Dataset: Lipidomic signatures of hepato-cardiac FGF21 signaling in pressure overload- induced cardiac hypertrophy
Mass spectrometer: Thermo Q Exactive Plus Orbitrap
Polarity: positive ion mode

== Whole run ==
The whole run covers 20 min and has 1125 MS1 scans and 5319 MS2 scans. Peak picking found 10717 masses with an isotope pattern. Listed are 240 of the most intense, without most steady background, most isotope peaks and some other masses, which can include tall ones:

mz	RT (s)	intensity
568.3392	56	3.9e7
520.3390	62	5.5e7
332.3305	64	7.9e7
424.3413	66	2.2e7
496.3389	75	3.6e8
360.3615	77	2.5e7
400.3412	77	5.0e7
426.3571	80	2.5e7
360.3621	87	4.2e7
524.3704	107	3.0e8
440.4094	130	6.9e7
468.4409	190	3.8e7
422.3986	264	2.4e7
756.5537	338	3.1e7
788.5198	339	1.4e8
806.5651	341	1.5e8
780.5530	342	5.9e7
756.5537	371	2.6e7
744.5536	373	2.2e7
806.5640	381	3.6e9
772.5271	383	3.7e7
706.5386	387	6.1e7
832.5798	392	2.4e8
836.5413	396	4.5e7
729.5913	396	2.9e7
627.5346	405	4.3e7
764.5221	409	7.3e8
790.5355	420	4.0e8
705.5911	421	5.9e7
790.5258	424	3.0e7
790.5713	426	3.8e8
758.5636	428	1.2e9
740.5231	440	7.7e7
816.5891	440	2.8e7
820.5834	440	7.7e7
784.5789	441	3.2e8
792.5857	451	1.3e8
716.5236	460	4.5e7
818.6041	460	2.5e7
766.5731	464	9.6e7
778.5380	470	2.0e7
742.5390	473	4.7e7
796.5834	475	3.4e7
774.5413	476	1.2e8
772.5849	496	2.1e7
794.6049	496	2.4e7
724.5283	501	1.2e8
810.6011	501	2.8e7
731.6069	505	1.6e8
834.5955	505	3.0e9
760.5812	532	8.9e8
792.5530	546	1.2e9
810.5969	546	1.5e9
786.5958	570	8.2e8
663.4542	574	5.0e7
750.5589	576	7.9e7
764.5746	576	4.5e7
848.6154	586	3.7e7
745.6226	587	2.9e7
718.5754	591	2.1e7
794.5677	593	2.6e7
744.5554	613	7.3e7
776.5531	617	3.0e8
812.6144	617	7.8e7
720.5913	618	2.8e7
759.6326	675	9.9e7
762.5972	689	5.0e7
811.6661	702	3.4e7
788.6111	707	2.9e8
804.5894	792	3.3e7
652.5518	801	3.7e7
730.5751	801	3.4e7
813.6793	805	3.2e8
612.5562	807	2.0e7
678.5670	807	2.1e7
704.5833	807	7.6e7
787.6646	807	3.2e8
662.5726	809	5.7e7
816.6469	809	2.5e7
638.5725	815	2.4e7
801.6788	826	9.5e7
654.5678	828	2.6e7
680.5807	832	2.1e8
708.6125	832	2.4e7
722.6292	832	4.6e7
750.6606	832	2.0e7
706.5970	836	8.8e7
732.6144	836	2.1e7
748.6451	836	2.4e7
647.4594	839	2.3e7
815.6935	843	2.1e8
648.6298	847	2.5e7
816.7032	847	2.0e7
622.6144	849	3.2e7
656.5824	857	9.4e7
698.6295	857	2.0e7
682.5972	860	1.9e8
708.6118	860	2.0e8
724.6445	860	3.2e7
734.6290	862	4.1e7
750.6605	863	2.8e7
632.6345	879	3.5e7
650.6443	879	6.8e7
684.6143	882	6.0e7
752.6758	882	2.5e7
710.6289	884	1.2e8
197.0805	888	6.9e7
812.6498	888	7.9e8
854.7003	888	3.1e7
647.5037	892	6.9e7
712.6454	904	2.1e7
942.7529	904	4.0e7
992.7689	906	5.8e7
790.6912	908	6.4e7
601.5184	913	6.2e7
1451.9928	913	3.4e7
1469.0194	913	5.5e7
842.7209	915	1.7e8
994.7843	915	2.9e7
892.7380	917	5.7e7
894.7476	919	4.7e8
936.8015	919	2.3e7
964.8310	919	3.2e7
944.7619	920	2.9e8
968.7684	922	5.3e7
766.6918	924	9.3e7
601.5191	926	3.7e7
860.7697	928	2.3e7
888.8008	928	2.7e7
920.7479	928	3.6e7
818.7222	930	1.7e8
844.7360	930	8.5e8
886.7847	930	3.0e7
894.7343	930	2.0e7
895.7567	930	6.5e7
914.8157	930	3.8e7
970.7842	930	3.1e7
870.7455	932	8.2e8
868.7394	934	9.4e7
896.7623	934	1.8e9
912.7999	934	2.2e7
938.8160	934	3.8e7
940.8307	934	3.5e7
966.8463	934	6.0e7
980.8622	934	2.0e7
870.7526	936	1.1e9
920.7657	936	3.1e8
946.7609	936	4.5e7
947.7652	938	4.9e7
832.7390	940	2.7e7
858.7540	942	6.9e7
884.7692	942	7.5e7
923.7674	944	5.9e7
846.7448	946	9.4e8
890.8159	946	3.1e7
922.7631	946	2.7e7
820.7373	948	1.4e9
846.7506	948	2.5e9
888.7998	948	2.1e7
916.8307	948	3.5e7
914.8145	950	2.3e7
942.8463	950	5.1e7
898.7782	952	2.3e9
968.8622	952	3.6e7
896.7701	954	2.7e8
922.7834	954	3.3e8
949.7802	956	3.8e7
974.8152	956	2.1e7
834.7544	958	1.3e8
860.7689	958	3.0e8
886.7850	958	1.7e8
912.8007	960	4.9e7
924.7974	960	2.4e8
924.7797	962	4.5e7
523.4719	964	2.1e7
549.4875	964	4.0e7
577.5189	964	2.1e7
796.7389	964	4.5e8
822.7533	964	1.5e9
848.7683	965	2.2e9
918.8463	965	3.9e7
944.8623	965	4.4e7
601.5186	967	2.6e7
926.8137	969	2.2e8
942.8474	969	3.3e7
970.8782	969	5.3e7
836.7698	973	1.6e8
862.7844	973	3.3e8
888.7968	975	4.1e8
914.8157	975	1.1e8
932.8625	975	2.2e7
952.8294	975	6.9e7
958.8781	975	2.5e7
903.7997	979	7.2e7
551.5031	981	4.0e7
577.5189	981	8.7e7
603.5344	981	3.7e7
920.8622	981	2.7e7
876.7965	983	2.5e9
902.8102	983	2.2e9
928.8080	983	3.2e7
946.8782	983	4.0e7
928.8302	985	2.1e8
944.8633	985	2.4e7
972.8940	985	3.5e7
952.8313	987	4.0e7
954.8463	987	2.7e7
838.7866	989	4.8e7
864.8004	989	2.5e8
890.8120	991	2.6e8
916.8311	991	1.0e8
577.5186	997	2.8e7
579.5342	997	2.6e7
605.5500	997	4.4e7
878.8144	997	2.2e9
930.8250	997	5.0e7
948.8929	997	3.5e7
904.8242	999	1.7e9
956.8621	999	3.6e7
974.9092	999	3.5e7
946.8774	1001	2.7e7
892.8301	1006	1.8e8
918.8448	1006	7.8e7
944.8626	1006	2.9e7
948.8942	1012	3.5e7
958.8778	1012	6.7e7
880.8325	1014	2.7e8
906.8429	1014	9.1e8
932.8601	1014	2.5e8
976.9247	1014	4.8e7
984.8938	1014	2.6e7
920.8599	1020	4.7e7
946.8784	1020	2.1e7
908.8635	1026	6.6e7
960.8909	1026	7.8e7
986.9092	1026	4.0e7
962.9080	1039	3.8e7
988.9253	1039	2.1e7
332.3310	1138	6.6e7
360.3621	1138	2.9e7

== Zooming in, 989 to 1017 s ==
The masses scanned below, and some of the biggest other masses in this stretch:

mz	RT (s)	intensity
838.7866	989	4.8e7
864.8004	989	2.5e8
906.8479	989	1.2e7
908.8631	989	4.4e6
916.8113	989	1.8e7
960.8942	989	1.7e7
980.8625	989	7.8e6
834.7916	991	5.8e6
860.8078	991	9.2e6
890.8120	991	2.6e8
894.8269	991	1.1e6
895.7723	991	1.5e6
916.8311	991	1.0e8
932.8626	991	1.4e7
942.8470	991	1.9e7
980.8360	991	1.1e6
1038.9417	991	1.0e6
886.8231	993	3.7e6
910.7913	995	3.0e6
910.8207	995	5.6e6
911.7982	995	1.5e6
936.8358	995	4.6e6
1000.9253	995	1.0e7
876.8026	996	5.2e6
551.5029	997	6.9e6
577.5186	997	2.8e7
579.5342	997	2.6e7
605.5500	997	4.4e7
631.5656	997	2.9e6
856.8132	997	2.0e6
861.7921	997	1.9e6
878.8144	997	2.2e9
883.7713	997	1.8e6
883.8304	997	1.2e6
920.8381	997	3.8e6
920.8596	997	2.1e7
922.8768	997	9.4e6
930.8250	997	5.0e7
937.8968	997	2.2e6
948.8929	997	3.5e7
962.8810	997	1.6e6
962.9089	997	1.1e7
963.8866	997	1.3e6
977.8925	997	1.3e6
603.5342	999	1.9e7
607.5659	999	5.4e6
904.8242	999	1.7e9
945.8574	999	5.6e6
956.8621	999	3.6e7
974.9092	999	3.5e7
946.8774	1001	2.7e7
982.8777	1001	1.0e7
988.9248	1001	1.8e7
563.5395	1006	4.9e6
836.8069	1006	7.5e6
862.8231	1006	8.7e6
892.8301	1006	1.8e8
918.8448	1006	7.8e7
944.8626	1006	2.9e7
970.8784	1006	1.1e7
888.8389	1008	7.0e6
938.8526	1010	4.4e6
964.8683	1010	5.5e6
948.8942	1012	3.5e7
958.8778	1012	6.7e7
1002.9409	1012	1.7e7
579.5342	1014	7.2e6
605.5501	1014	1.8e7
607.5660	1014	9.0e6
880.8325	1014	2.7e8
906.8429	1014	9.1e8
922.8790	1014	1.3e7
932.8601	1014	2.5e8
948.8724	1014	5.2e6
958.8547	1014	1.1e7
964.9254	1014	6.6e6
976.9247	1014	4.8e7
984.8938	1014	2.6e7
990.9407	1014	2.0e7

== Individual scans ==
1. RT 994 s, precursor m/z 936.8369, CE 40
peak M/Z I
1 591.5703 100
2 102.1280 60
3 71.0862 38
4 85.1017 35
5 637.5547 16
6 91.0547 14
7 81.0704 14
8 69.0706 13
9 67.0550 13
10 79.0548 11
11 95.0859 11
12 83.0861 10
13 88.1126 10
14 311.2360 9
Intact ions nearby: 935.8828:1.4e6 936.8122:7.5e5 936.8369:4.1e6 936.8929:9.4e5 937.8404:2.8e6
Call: Best ion formula, uncertain: C61H110NO5+.
Annotated peaks:
  637.5547 C43H73O3+
  591.5703 C39H75O3+
  95.0859 C7H11+
  91.0547 C7H7+
  85.1017 C6H13+
  83.0861 C6H11+
  81.0704 C6H9+
  79.0548 C6H7+
  71.0862 C5H11+
  69.0706 C5H9+
  67.0550 C5H7+

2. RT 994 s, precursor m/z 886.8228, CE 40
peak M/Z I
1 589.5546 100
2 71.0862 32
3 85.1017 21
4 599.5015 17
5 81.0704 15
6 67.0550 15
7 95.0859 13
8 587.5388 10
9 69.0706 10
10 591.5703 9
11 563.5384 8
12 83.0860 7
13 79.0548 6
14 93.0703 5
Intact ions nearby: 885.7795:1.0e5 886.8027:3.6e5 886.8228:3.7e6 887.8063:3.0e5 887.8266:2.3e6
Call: Best ion formula, uncertain: C57H108NO5+.
Annotated peaks:
  591.5703 C39H75O3+
  589.5546 C39H73O3+
  587.5388 C39H71O3+
  563.5384 C37H71O3+
  95.0859 C7H11+
  93.0703 C7H9+
  85.1017 C6H13+
  83.0860 C6H11+
  81.0704 C6H9+
  79.0548 C6H7+
  71.0862 C5H11+
  69.0706 C5H9+
  67.0550 C5H7+

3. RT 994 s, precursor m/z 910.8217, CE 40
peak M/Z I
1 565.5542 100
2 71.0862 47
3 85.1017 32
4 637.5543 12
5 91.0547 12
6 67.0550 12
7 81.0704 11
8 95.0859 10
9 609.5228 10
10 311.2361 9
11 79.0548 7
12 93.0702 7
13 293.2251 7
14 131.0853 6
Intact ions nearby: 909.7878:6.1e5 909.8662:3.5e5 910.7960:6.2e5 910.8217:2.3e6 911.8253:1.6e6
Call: Best ion formula, uncertain: C59H108NO5+.
Annotated peaks:
  637.5543 C43H73O3+
  609.5228 C41H69O3+
  565.5542 C37H73O3+
  311.2361 C22H31O+
  131.0853 C10H11+
  95.0859 C7H11+
  93.0702 C7H9+
  91.0547 C7H7+
  85.1017 C6H13+
  81.0704 C6H9+
  79.0548 C6H7+
  71.0862 C5H11+
  67.0550 C5H7+

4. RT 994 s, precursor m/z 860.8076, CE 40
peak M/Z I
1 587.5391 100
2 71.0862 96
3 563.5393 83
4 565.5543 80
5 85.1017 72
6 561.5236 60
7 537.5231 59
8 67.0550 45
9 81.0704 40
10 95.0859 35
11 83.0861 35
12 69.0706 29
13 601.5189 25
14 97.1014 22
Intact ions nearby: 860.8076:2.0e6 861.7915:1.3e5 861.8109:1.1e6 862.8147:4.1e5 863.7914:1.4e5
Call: C55H106NO5+; most likely C55H102O5 as [M+NH4]+. No structure assigned.
Annotated peaks:
  587.5391 C39H71O3+
  565.5543 C37H73O3+
  563.5393 C37H71O3+
  561.5236 C37H69O3+
  537.5231 C35H69O3+
  97.1014 C7H13+
  95.0859 C7H11+
  85.1017 C6H13+
  83.0861 C6H11+
  81.0704 C6H9+
  71.0862 C5H11+
  69.0706 C5H9+
  67.0550 C5H7+

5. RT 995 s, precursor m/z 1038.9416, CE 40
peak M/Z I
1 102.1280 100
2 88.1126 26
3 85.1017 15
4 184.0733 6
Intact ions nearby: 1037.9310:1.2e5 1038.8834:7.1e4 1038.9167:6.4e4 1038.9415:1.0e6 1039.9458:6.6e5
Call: Small ions: 102.1280 C6H16N+, 88.1126 C5H14N+, 85.1017 C6H13+.

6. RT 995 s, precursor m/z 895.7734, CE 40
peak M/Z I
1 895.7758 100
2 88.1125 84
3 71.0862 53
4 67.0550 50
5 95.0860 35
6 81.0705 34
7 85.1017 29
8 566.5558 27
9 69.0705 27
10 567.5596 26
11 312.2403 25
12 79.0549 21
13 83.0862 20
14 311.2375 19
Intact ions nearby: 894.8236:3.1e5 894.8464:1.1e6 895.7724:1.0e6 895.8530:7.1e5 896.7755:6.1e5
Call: Composition C56H104NaO6+; not identified further. This ion alone may not settle the call.
Annotated peaks:
  895.7758 C56H104NaO6+ precursor
  95.0860 C7H11+
  85.1017 C6H13+
  83.0862 C6H11+
  81.0705 C6H9+
  79.0549 C6H7+
  71.0862 C5H11+
  69.0705 C5H9+
  67.0550 C5H7+

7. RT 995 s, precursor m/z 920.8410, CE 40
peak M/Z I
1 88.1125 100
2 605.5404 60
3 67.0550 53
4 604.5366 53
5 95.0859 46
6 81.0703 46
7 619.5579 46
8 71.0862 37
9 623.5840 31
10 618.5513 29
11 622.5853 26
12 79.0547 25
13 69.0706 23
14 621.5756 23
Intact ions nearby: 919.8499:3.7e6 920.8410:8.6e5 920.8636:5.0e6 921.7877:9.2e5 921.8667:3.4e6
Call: Composition C58H112NO6+; not identified further. The selected precursor is its M+2 isotope peak. The spectrum may be mixed.

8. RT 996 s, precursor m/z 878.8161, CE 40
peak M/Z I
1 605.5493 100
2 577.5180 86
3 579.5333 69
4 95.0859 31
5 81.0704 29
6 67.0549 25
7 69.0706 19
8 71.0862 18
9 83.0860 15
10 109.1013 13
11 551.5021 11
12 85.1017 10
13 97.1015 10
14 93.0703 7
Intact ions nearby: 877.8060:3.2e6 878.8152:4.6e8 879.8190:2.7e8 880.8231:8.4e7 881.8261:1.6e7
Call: Level 3: TG 52:1 | C55H104O6 | [M+NH4]+. Only the total of carbons and double bonds is known.
Annotated peaks:
  605.5493 C39H73O4+
  579.5333 C37H71O4+
  577.5180 C37H69O4+
  551.5021 C35H67O4+
  109.1013 C8H13+
  97.1015 C7H13+
  95.0859 C7H11+
  93.0703 C7H9+
  85.1017 C6H13+
  83.0860 C6H11+
  81.0704 C6H9+
  71.0862 C5H11+
  69.0706 C5H9+
  67.0549 C5H7+

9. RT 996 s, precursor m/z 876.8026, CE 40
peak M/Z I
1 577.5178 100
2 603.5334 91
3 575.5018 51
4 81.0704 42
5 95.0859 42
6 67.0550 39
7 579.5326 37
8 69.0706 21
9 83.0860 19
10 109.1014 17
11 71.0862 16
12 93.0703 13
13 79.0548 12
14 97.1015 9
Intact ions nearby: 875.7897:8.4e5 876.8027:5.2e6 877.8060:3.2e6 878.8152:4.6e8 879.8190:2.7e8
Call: Lipid: TG 52:2 (C55H102O6, [M+NH4]+).
Annotated peaks:
  603.5334 C39H71O4+
  577.5178 C37H69O4+
  575.5018 C37H67O4+
  109.1014 C8H13+
  97.1015 C7H13+
  95.0859 C7H11+
  93.0703 C7H9+
  83.0860 C6H11+
  81.0704 C6H9+
  79.0548 C6H7+
  71.0862 C5H11+
  69.0706 C5H9+
  67.0550 C5H7+

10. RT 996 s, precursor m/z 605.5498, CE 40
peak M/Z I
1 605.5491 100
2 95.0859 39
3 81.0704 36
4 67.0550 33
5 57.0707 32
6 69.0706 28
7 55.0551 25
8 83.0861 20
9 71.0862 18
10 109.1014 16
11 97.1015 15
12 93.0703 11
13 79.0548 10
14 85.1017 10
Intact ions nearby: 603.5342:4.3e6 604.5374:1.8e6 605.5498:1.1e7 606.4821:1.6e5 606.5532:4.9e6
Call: Comes out with scan 8, whose fragments include this mass, so it may be a piece broken off in the ion source. From this scan alone: C39H73O4+; most likely C39H74O5 as [M+H-H2O]+. No structure assigned.
Annotated peaks:
  605.5491 C39H73O4+ precursor
  109.1014 C8H13+
  97.1015 C7H13+
  95.0859 C7H11+
  93.0703 C7H9+
  85.1017 C6H13+
  83.0861 C6H11+
  81.0704 C6H9+
  79.0548 C6H7+
  71.0862 C5H11+
  69.0706 C5H9+
  67.0550 C5H7+
  57.0707 C4H9+
  55.0551 C4H7+

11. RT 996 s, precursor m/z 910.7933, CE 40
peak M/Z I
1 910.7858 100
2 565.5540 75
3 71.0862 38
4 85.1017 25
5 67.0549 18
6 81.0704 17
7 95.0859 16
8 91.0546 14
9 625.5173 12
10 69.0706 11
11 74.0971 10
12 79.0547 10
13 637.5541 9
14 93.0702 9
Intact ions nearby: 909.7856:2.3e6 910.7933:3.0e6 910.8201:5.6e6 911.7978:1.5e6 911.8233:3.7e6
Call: Best ion formula, uncertain: C57H106NaO6+. The spectrum may be mixed.

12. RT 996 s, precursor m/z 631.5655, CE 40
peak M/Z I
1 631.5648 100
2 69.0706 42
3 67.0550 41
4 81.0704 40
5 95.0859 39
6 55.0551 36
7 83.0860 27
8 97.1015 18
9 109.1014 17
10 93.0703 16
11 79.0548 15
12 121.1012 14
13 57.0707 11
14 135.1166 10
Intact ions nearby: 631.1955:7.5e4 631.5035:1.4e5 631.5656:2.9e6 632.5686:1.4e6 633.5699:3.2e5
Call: Best ion formula, uncertain: C41H75O4+.
Annotated peaks:
  631.5648 C41H75O4+ precursor
  135.1166 C10H15+
  121.1012 C9H13+
  109.1014 C8H13+
  97.1015 C7H13+
  95.0859 C7H11+
  93.0703 C7H9+
  83.0860 C6H11+
  81.0704 C6H9+
  79.0548 C6H7+
  69.0706 C5H9+
  67.0550 C5H7+
  57.0707 C4H9+
  55.0551 C4H7+

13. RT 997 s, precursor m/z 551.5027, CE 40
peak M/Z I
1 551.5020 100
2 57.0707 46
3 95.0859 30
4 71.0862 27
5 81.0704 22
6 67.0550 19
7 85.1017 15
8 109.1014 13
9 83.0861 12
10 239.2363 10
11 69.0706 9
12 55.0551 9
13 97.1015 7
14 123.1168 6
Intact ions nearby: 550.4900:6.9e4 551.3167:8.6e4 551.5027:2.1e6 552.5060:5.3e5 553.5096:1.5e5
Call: Comes out with scan 8, whose fragments include this mass, so it may be a piece broken off in the ion source. From this scan alone: Best ion formula, uncertain: C35H67O4+.
Annotated peaks:
  551.5020 C35H67O4+ precursor
  239.2363 C16H31O+
  123.1168 C9H15+
  109.1014 C8H13+
  97.1015 C7H13+
  95.0859 C7H11+
  85.1017 C6H13+
  83.0861 C6H11+
  81.0704 C6H9+
  71.0862 C5H11+
  69.0706 C5H9+
  67.0550 C5H7+
  57.0707 C4H9+
  55.0551 C4H7+

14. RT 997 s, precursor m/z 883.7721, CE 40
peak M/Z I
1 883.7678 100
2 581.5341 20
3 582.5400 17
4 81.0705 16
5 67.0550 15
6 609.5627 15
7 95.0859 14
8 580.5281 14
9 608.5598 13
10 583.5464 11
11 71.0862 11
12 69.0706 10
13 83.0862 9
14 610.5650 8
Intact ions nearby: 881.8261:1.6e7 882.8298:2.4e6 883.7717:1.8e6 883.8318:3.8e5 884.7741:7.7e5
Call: Appears at about the same time as scan 8, and together they fit one molecule, C55H104O6, as [M+NH4]+ there and [M+Na]+ here. From this scan alone: Small ions: 95.0859 C7H11+, 83.0862 C6H11+, 81.0705 C6H9+, 71.0862 C5H11+, 69.0706 C5H9+, 67.0550 C5H7+.

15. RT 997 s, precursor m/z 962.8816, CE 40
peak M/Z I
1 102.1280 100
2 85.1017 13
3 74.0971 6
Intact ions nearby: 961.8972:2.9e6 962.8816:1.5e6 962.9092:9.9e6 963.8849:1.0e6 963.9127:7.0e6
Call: Small ions: 102.1280 C6H16N+, 85.1017 C6H13+, 74.0971 C4H12N+. The spectrum may be mixed.

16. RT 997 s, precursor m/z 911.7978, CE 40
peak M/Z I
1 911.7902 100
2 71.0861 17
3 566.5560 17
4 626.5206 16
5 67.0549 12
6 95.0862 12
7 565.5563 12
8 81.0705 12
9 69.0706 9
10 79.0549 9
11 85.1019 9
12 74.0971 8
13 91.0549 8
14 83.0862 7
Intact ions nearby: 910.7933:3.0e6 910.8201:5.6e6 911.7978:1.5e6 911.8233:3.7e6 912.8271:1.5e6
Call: Best ion formula, uncertain: C57H106NaO6+. The spectrum may be mixed.

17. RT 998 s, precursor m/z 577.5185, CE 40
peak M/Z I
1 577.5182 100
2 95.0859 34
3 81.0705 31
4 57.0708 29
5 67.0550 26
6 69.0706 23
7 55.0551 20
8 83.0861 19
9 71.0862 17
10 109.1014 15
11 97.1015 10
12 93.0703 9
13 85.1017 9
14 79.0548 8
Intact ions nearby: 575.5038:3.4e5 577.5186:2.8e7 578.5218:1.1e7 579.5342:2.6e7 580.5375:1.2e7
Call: Appears at about the same time as scan 8, which has this ion among its fragments, so it may be a piece formed before the scan. From this scan alone: Composition C37H69O4+; not identified further. Likely class: Glycerolipids.
Annotated peaks:
  577.5182 C37H69O4+ precursor
  109.1014 C8H13+
  97.1015 C7H13+
  95.0859 C7H11+
  93.0703 C7H9+
  85.1017 C6H13+
  83.0861 C6H11+
  81.0705 C6H9+
  79.0548 C6H7+
  71.0862 C5H11+
  69.0706 C5H9+
  67.0550 C5H7+
  57.0708 C4H9+
  55.0551 C4H7+

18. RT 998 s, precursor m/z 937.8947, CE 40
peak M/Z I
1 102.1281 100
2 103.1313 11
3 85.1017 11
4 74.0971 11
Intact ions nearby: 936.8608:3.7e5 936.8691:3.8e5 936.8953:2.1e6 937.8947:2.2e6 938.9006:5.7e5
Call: Best ion formula, uncertain: C58H117N2O6+. This ion alone may not settle the call.
Annotated peaks:
  102.1281 C6H16N+
  85.1017 C6H13+
  74.0971 C4H12N+

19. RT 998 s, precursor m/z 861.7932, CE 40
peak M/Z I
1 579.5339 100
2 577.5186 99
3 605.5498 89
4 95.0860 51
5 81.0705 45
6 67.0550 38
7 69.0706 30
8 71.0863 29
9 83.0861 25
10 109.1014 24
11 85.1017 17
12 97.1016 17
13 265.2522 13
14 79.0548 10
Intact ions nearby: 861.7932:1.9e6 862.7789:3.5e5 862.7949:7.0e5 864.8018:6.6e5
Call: C55H105O6+; most likely C55H104O6 as [M+H]+. No structure assigned.
Annotated peaks:
  605.5498 C39H73O4+
  579.5339 C37H71O4+
  577.5186 C37H69O4+
  265.2522 C18H33O+
  109.1014 C8H13+
  97.1016 C7H13+
  95.0860 C7H11+
  85.1017 C6H13+
  83.0861 C6H11+
  81.0705 C6H9+
  79.0548 C6H7+
  71.0863 C5H11+
  69.0706 C5H9+
  67.0550 C5H7+

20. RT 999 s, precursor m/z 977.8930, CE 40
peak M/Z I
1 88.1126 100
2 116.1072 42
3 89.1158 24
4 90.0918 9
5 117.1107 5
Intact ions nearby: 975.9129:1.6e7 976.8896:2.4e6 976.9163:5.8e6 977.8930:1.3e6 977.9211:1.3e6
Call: Small ions: 90.0918 C4H12NO+, 88.1126 C5H14N+. The spectrum may be mixed.

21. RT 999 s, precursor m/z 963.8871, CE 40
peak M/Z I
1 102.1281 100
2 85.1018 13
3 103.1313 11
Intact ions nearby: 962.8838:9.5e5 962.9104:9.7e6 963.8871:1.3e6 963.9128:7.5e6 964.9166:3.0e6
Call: Small ions: 102.1281 C6H16N+, 85.1018 C6H13+. The spectrum may be mixed.

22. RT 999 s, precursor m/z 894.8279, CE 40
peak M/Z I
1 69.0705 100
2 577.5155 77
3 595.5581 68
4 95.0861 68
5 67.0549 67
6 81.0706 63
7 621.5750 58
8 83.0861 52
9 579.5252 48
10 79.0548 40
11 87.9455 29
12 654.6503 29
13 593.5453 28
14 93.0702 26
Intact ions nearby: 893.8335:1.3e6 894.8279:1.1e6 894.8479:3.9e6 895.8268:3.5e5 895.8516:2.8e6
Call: Best ion formula, uncertain: C56H110NO6+. The selected precursor is its M+2 isotope peak. The spectrum may be mixed.

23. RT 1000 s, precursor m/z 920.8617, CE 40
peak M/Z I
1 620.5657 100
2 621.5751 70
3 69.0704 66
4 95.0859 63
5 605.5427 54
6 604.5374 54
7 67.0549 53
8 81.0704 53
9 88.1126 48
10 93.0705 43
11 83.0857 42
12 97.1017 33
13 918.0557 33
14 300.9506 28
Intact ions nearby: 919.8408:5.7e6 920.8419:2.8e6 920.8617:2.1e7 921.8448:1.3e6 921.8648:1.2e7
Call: Best ion formula, uncertain: C58H114NO6+.
Annotated peaks:
  620.5657 C39H74NO4+
  605.5427 C38H71NO4+•
  97.1017 C7H13+
  95.0859 C7H11+
  93.0705 C7H9+
  83.0857 C6H11+
  81.0704 C6H9+
  69.0704 C5H9+
  67.0549 C5H7+

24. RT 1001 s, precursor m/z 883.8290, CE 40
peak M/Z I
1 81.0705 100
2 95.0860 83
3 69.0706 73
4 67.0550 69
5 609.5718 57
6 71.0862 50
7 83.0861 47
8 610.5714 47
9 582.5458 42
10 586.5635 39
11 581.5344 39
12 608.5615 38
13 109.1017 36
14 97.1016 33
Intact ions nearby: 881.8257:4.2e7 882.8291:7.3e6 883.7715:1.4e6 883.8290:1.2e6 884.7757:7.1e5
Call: Small ions: 109.1017 C8H13+, 97.1016 C7H13+, 95.0860 C7H11+, 83.0861 C6H11+, 81.0705 C6H9+, 71.0862 C5H11+, 69.0706 C5H9+, 67.0550 C5H7+. The spectrum may be mixed.

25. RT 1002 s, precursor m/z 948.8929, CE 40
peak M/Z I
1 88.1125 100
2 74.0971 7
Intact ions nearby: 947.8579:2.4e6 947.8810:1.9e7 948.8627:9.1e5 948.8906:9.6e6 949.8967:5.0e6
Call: Best ion formula, uncertain: C60H118NO6+.

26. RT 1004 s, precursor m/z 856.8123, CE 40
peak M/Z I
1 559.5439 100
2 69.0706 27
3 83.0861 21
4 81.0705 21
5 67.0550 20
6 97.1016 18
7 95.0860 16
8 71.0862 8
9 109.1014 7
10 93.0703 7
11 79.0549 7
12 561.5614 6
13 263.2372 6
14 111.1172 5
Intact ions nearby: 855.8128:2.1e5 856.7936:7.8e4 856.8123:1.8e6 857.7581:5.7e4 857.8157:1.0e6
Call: Small ions: 111.1172 C8H15+, 109.1014 C8H13+, 97.1016 C7H13+, 95.0860 C7H11+, 93.0703 C7H9+, 83.0861 C6H11+, 81.0705 C6H9+, 79.0549 C6H7+, 71.0862 C5H11+, 69.0706 C5H9+, 67.0550 C5H7+. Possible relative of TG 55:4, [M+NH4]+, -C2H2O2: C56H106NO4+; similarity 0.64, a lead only.

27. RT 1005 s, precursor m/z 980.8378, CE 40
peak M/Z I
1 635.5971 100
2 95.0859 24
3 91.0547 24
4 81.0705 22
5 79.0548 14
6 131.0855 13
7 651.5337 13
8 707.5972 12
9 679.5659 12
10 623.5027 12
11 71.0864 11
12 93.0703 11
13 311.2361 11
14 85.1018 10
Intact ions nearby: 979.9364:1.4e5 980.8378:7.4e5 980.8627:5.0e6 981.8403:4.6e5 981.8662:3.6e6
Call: Small ions: 131.0855 C10H11+, 95.0859 C7H11+, 93.0703 C7H9+, 91.0547 C7H7+, 85.1018 C6H13+, 81.0705 C6H9+, 79.0548 C6H7+, 71.0864 C5H11+. The spectrum may be mixed.

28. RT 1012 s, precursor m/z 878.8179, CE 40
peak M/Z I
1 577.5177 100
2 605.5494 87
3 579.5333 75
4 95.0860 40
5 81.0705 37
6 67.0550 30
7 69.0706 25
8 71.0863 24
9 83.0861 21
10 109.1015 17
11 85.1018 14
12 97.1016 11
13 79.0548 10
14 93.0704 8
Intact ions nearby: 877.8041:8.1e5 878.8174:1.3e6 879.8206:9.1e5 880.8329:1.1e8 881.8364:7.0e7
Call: [M+NH4]+ of TG 52:1, C55H104O6 (rule-based lipid annotation). Sum composition; the individual chains are not resolved.
Annotated peaks:
  605.5494 C39H73O4+
  579.5333 C37H71O4+
  577.5177 C37H69O4+
  109.1015 C8H13+
  97.1016 C7H13+
  95.0860 C7H11+
  93.0704 C7H9+
  85.1018 C6H13+
  83.0861 C6H11+
  81.0705 C6H9+
  79.0548 C6H7+
  71.0863 C5H11+
  69.0706 C5H9+
  67.0550 C5H7+

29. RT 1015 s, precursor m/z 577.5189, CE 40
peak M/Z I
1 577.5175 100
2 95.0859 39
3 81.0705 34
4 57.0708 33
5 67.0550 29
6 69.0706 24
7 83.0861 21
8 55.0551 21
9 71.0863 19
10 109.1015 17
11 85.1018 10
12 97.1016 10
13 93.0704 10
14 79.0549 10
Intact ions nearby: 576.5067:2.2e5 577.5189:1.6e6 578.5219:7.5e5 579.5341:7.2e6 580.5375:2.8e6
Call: This mass peaks at the same time as that of scan 8, which has this ion among its fragments, so it may be a piece broken off in the ion source. Going by this scan only: Composition C37H69O4+; not identified further. Likely class: Glycerolipids.
Annotated peaks:
  577.5175 C37H69O4+ precursor
  109.1015 C8H13+
  97.1016 C7H13+
  95.0859 C7H11+
  93.0704 C7H9+
  85.1018 C6H13+
  83.0861 C6H11+
  81.0705 C6H9+
  79.0549 C6H7+
  71.0863 C5H11+
  69.0706 C5H9+
  67.0550 C5H7+
  57.0708 C4H9+
  55.0551 C4H7+

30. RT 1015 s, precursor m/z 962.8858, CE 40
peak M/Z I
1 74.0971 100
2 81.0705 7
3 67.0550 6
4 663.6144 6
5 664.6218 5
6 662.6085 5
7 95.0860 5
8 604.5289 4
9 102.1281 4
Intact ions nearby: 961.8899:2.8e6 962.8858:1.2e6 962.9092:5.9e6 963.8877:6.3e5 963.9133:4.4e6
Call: Small ions: 81.0705 C6H9+, 74.0971 C4H12N+, 67.0550 C5H7+. The spectrum may be mixed.

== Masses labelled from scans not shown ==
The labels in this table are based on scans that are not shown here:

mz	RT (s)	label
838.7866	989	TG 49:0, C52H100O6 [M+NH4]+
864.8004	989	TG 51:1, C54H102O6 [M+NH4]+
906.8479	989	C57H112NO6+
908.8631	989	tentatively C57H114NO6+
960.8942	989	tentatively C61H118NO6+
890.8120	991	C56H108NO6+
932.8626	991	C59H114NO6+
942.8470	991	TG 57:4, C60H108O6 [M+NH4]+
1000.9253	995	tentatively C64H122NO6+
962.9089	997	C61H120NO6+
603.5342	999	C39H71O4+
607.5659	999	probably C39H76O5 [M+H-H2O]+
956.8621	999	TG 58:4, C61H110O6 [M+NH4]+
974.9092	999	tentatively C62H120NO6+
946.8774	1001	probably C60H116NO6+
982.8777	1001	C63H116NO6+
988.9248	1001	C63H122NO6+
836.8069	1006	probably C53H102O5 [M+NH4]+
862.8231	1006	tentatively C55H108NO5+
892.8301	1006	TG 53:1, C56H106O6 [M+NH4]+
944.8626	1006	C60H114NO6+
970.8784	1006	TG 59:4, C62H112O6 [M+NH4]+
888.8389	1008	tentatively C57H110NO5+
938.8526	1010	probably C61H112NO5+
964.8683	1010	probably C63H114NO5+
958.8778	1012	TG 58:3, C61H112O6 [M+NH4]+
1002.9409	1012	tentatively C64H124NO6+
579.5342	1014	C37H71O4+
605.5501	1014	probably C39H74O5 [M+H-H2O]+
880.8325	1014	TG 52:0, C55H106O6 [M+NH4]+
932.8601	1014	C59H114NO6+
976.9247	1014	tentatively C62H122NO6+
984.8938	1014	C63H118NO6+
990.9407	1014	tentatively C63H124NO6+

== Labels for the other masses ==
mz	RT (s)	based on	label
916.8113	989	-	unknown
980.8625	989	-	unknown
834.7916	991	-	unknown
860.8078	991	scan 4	probably C55H102O5 [M+NH4]+
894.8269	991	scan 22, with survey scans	probably an isotope peak of 890.8120
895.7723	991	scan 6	probably C56H104NaO6+
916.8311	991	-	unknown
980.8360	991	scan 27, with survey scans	probably an isotope peak of 979.8244
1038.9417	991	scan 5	unknown
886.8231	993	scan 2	tentatively C57H108NO5+
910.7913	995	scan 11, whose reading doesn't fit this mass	unknown
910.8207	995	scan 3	tentatively C59H108NO5+
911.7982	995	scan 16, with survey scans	probably an isotope peak of 910.7913
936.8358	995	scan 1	tentatively C61H110NO5+
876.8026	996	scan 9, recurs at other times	TG 52:2, C55H102O6 [M+NH4]+ (perhaps background, or a peak's tail)
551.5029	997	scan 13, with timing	C35H67O4+, probably an in-source fragment of the molecule that gives 878.8144 (TG 52:1)
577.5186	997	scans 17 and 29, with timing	C37H69O4+, probably an in-source fragment of the molecule that gives 878.8144 (TG 52:1)
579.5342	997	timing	probably an in-source fragment of the molecule that gives 878.8144 (TG 52:1)
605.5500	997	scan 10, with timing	C39H73O4+, probably an in-source fragment of the molecule that gives 878.8144 (TG 52:1)
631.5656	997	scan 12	tentatively C41H75O4+
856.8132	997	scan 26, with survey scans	probably an isotope peak of 852.8013
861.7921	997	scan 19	probably C55H104O6 [M+H]+
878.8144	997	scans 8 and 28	TG 52:1, C55H104O6 [M+NH4]+
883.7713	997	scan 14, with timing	probably [M+Na]+ of the molecule that gives 878.8144 (TG 52:1)
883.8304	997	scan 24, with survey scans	probably an isotope peak of 878.8144
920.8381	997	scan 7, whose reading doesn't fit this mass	unknown
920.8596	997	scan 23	tentatively C58H114NO6+
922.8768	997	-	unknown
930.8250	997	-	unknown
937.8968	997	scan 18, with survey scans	probably an isotope peak of 936.8907, and not the ion that its scan alone suggests
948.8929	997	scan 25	tentatively C60H118NO6+
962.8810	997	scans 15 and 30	unknown
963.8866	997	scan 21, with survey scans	probably an isotope peak of 961.8950
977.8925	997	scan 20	unknown
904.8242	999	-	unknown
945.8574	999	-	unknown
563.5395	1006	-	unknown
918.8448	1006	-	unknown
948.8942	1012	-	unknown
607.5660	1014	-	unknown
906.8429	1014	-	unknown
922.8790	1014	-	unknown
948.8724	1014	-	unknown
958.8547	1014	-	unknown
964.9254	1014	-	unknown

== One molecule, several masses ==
- At 997 s, 6 masses probably come from one molecule, TG 52:1 (C55H104O6): 878.8144 [M+NH4]+, 883.7713 [M+Na]+, 551.5029 fragment, 577.5186 fragment, 579.5342 fragment and 605.5500 fragment.